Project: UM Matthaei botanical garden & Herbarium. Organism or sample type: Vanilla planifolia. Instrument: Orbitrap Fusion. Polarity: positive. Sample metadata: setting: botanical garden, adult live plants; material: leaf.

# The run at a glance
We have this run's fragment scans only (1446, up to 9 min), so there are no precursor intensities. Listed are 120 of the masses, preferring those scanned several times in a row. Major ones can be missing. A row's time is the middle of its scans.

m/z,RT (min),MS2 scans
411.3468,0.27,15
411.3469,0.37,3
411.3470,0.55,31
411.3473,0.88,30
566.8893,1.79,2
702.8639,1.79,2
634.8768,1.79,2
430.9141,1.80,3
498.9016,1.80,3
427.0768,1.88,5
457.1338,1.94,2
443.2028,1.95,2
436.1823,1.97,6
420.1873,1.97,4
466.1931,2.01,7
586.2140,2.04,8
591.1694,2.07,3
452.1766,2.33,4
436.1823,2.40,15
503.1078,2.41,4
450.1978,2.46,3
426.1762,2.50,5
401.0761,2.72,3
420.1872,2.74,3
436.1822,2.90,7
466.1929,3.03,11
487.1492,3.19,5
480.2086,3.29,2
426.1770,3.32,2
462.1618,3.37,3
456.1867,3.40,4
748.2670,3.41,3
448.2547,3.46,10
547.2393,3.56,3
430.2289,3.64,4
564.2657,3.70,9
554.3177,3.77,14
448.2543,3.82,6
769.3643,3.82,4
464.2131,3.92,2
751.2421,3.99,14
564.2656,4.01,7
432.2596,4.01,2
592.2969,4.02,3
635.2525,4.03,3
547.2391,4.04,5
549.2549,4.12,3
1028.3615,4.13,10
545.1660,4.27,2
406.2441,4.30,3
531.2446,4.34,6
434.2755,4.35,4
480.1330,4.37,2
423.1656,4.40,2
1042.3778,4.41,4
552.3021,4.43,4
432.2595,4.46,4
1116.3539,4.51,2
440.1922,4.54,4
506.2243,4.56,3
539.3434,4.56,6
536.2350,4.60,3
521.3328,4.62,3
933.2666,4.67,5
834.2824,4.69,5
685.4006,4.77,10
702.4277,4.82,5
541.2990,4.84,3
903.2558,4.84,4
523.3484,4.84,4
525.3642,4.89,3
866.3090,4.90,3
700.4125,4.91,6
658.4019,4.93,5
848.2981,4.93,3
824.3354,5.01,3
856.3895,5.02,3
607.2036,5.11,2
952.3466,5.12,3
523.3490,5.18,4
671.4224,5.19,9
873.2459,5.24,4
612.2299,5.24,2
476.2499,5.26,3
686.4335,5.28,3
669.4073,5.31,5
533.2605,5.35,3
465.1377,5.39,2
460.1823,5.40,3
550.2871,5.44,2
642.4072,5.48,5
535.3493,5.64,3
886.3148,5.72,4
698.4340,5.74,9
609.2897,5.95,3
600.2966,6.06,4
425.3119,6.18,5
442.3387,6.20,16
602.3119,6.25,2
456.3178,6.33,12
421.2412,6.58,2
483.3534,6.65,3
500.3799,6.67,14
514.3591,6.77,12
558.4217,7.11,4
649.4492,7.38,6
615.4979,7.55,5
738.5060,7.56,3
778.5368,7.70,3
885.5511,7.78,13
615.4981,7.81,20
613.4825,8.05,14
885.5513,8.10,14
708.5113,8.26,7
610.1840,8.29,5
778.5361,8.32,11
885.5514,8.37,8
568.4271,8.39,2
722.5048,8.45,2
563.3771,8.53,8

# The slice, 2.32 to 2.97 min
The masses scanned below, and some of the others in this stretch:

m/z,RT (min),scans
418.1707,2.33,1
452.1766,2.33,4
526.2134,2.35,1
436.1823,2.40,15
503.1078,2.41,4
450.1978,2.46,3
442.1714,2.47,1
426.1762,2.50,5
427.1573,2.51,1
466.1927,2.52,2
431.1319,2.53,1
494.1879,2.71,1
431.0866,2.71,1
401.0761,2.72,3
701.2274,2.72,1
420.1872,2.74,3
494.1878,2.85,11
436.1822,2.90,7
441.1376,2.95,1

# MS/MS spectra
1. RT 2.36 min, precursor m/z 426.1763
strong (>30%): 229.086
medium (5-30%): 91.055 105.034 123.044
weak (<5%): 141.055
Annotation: C20H28NO9+; most likely C20H24O9 as [M+NH4]+. No structure assigned.
Peaks:
m/z 91.055 C7H7+
m/z 105.034 C7H5O+
m/z 123.044 C7H7O2+
m/z 229.086 C14H13O3+

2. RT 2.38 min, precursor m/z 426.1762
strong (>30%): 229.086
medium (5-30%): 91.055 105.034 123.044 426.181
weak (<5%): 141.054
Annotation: C20H28NO9+; most likely C20H24O9 as [M+NH4]+. No structure assigned.
Peaks:
m/z 91.055 C7H7+
m/z 105.034 C7H5O+
m/z 123.044 C7H7O2+
m/z 229.086 C14H13O3+
m/z 426.181 precursor

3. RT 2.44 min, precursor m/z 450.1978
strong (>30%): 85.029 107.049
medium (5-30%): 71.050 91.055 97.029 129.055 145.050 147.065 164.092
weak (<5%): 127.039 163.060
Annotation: C19H32NO11+; most likely C19H28O11 as [M+NH4]+. No structure assigned.
Peaks:
m/z 71.050 C4H7O+
m/z 85.029 C4H5O2+
m/z 91.055 C7H7+
m/z 97.029 C5H5O2+
m/z 107.049 C7H7O+
m/z 127.039 C6H7O3+
m/z 129.055 C6H9O3+
m/z 145.050 C6H9O4+
m/z 147.065 C6H11O4+
m/z 164.092 C6H14NO4+

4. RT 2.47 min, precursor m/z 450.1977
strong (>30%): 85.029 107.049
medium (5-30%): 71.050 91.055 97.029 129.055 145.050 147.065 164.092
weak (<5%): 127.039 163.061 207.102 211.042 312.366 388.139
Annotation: C19H32NO11+; most likely C19H28O11 as [M+NH4]+. No structure assigned.
Peaks:
m/z 71.050 C4H7O+
m/z 85.029 C4H5O2+
m/z 91.055 C7H7+
m/z 97.029 C5H5O2+
m/z 107.049 C7H7O+
m/z 127.039 C6H7O3+
m/z 129.055 C6H9O3+
m/z 145.050 C6H9O4+
m/z 147.065 C6H11O4+
m/z 164.092 C6H14NO4+
m/z 207.102 C12H15O3+

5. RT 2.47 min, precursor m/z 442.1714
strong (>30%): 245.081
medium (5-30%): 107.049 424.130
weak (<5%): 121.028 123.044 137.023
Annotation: C20H28NO10+; most likely C20H24O10 as [M+NH4]+. No structure assigned.
Peaks:
m/z 107.049 C7H7O+
m/z 121.028 C7H5O2+
m/z 123.044 C7H7O2+
m/z 245.081 C14H13O4+

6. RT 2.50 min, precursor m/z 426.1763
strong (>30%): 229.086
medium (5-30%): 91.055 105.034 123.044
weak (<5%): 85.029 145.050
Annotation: C20H28NO9+; most likely C20H24O9 as [M+NH4]+. No structure assigned.
Peaks:
m/z 91.055 C7H7+
m/z 105.034 C7H5O+
m/z 123.044 C7H7O2+
m/z 229.086 C14H13O3+

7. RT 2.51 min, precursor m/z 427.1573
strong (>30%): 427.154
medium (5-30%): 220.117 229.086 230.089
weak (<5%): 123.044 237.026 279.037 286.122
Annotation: Unassigned.

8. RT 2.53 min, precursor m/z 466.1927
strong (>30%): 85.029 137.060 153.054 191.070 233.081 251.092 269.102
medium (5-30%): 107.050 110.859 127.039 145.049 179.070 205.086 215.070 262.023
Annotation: C19H32NO12+; most likely C19H28O12 as [M+NH4]+. No structure assigned.
Peaks:
m/z 85.029 C4H5O2+
m/z 107.050 C7H7O+
m/z 127.039 C6H7O3+
m/z 137.060 C8H9O2+
m/z 145.049 C6H9O4+
m/z 153.054 C8H9O3+
m/z 179.070 C10H11O3+
m/z 191.070 C11H11O3+
m/z 205.086 C12H13O3+
m/z 215.070 C13H11O3+
m/z 233.081 C13H13O4+
m/z 251.092 C13H15O5+
m/z 269.102 C13H17O6+

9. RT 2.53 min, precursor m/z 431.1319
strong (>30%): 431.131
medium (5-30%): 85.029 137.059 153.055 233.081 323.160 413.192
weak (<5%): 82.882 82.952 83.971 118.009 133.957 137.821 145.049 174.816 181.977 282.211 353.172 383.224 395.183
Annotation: Elutes with scan 1, and the two masses fit one molecule, C20H24O9, as [M+NH4]+ there and [M+Na]+ here. So this ion is probably C20H24NaO9+.

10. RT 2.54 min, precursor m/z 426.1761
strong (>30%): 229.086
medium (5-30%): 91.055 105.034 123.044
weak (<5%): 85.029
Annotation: C20H28NO9+; most likely C20H24O9 as [M+NH4]+. No structure assigned.
Peaks:
m/z 91.055 C7H7+
m/z 105.034 C7H5O+
m/z 123.044 C7H7O2+
m/z 229.086 C14H13O3+

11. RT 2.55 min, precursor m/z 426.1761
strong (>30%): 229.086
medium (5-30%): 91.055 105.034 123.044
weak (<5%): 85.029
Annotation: C20H28NO9+; most likely C20H24O9 as [M+NH4]+. No structure assigned.
Peaks:
m/z 91.055 C7H7+
m/z 105.034 C7H5O+
m/z 123.044 C7H7O2+
m/z 229.086 C14H13O3+

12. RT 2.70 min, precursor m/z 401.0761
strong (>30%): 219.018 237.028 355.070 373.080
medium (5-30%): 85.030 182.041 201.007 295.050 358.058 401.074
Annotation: Reads as metal adduct ion. This scan alone may not settle the call.

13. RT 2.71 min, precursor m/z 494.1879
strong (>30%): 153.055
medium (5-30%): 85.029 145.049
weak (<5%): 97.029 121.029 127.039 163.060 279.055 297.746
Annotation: [M+NH4]+ of C20H28O13; a weak lead is COC(=O)c1ccc(OC2OC(CO)C(O)C(O)C2OC2OC(CO)C(O)C(O)C2O)cc1 or something close to it.
Peaks:
m/z 85.029 C4H5O2+
m/z 127.039 C6H7O3+
m/z 145.049 C6H9O4+
m/z 153.055 C8H9O3+

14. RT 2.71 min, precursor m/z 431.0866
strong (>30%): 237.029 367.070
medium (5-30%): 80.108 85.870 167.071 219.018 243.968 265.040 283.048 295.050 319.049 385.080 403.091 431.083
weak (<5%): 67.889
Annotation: Neutral losses: CO to 403.091, CH2O2 to 385.080, CH2O2 + H2O to 367.070. Formula candidates: C15H19N4O9S+ 0.66; C23H15N2O7+ 0.21. The first would be C15H18N4O9S as [M+H]+. Assuming C15H19N4O9S+: fragments: 403.091 C14H19N4O8S+, 385.080 C14H17N4O7S+, 367.070 C14H15N4O6S+, 283.048 C9H15O8S+, 167.071 C9H11O3+.

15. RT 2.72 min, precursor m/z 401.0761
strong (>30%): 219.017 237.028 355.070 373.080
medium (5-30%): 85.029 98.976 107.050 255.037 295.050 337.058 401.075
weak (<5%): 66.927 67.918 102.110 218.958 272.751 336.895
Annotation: Reads as metal adduct ion. This scan alone may not settle the call.

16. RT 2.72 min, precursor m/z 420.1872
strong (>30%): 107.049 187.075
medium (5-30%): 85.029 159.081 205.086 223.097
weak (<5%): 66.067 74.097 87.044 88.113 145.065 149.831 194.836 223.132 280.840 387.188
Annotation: C18H30NO10+; most likely C18H26O10 as [M+NH4]+. No structure assigned.
Peaks:
m/z 85.029 C4H5O2+
m/z 107.049 C7H7O+
m/z 159.081 C11H11O+
m/z 187.075 C12H11O2+
m/z 205.086 C12H13O3+
m/z 223.097 C12H15O4+

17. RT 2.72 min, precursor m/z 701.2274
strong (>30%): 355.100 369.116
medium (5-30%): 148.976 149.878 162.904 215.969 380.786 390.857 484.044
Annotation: Formula candidates: C34H39FN2O11P+ 0.81. The first would be C34H38FN2O11P as [M+H]+.

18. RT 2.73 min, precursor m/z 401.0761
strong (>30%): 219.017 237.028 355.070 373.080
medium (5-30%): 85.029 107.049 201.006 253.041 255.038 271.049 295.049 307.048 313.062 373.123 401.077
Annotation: Reads as metal adduct ion. This scan alone may not settle the call.

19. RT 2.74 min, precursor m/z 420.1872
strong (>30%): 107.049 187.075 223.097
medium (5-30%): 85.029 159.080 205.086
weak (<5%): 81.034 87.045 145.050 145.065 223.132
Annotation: C18H30NO10+; most likely C18H26O10 as [M+NH4]+. No structure assigned.
Peaks:
m/z 85.029 C4H5O2+
m/z 107.049 C7H7O+
m/z 159.080 C11H11O+
m/z 187.075 C12H11O2+
m/z 205.086 C12H13O3+
m/z 223.097 C12H15O4+

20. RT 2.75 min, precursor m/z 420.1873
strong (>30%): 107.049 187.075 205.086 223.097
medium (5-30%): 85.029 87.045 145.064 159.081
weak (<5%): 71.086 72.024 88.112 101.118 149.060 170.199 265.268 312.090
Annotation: C18H30NO10+; most likely C18H26O10 as [M+NH4]+. No structure assigned.
Peaks:
m/z 85.029 C4H5O2+
m/z 87.045 C4H7O2+
m/z 107.049 C7H7O+
m/z 145.064 C10H9O+
m/z 159.081 C11H11O+
m/z 187.075 C12H11O2+
m/z 205.086 C12H13O3+
m/z 223.097 C12H15O4+

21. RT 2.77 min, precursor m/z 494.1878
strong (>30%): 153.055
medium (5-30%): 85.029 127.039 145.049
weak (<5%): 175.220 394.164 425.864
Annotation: [M+NH4]+ of C20H28O13; a weak lead is COC(=O)c1ccc(OC2OC(CO)C(O)C(O)C2OC2OC(CO)C(O)C(O)C2O)cc1 or something close to it.
Peaks:
m/z 85.029 C4H5O2+
m/z 127.039 C6H7O3+
m/z 145.049 C6H9O4+
m/z 153.055 C8H9O3+

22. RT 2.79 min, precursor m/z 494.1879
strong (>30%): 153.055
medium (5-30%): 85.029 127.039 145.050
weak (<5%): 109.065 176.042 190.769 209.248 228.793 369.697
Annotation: C20H32NO13+; most likely C20H28O13 as [M+NH4]+. No structure assigned.
Peaks:
m/z 85.029 C4H5O2+
m/z 127.039 C6H7O3+
m/z 145.050 C6H9O4+
m/z 153.055 C8H9O3+

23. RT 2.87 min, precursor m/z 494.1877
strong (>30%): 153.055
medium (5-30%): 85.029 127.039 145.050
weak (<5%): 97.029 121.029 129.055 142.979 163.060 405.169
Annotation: [M+NH4]+ of C20H28O13; a weak lead is COC(=O)c1ccc(OC2OC(CO)C(O)C(O)C2OC2OC(CO)C(O)C(O)C2O)cc1 or something close to it.
Peaks:
m/z 85.029 C4H5O2+
m/z 127.039 C6H7O3+
m/z 145.050 C6H9O4+
m/z 153.055 C8H9O3+

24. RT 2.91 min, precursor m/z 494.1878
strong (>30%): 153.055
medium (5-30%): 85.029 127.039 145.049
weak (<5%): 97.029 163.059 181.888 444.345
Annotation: [M+NH4]+ of C20H28O13; a weak lead is COC(=O)c1ccc(OC2OC(CO)C(O)C(O)C2OC2OC(CO)C(O)C(O)C2O)cc1 or something close to it.
Peaks:
m/z 85.029 C4H5O2+
m/z 97.029 C5H5O2+
m/z 127.039 C6H7O3+
m/z 145.049 C6H9O4+
m/z 153.055 C8H9O3+

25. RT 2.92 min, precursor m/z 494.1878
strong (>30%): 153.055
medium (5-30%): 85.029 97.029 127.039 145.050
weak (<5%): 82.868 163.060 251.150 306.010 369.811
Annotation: [M+NH4]+ of C20H28O13; a weak lead is COC(=O)c1ccc(OC2OC(CO)C(O)C(O)C2OC2OC(CO)C(O)C(O)C2O)cc1 or something close to it.
Peaks:
m/z 85.029 C4H5O2+
m/z 97.029 C5H5O2+
m/z 127.039 C6H7O3+
m/z 145.050 C6H9O4+
m/z 153.055 C8H9O3+

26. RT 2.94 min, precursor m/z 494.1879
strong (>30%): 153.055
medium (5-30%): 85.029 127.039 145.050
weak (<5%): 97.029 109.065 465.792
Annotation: [M+NH4]+ of C20H28O13; a weak lead is COC(=O)c1ccc(OC2OC(CO)C(O)C(O)C2OC2OC(CO)C(O)C(O)C2O)cc1 or something close to it.
Peaks:
m/z 85.029 C4H5O2+
m/z 127.039 C6H7O3+
m/z 145.050 C6H9O4+
m/z 153.055 C8H9O3+

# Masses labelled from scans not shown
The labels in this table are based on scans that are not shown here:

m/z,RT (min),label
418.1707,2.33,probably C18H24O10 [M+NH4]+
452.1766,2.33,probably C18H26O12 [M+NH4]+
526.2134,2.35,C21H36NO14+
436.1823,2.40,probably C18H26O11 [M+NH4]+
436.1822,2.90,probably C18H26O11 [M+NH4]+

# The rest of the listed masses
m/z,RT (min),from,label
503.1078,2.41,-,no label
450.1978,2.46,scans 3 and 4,probably C19H28O11 [M+NH4]+
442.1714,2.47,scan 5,probably C20H24O10 [M+NH4]+
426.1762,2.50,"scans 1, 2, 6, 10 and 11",probably C20H24O9 [M+NH4]+
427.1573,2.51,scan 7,no label
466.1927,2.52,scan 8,probably C19H28O12 [M+NH4]+
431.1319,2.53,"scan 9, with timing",probably [M+Na]+ of the molecule that gives 426.1762 (C20H24O9)
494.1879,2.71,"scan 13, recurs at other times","tentatively COC(=O)c1ccc(OC2OC(CO)C(O)C(O)C2OC2OC(CO)C(O)C(O)C2O)cc1 or an isomer, C20H28O13 [M+NH4]+ (perhaps background, or a peak's tail)"
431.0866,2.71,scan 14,no label
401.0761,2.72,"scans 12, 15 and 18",probably a metal adduct ion
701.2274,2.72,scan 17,no label
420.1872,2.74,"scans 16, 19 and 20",probably C18H26O10 [M+NH4]+
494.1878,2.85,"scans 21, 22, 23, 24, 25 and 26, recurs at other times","tentatively COC(=O)c1ccc(OC2OC(CO)C(O)C(O)C2OC2OC(CO)C(O)C(O)C2O)cc1 or an isomer, C20H28O13 [M+NH4]+ (perhaps background, or a peak's tail)"
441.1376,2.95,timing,probably [M+Na]+ of the molecule that gives 436.1822 (C18H26O11)

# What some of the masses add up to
- At 2.50 min, 2 masses probably come from one molecule, C20H24O9: 426.1762 [M+NH4]+ and 431.1319 [M+Na]+.
- At 2.90 min, 2 masses probably come from one molecule, C18H26O11: 436.1822 [M+NH4]+ and 441.1376 [M+Na]+.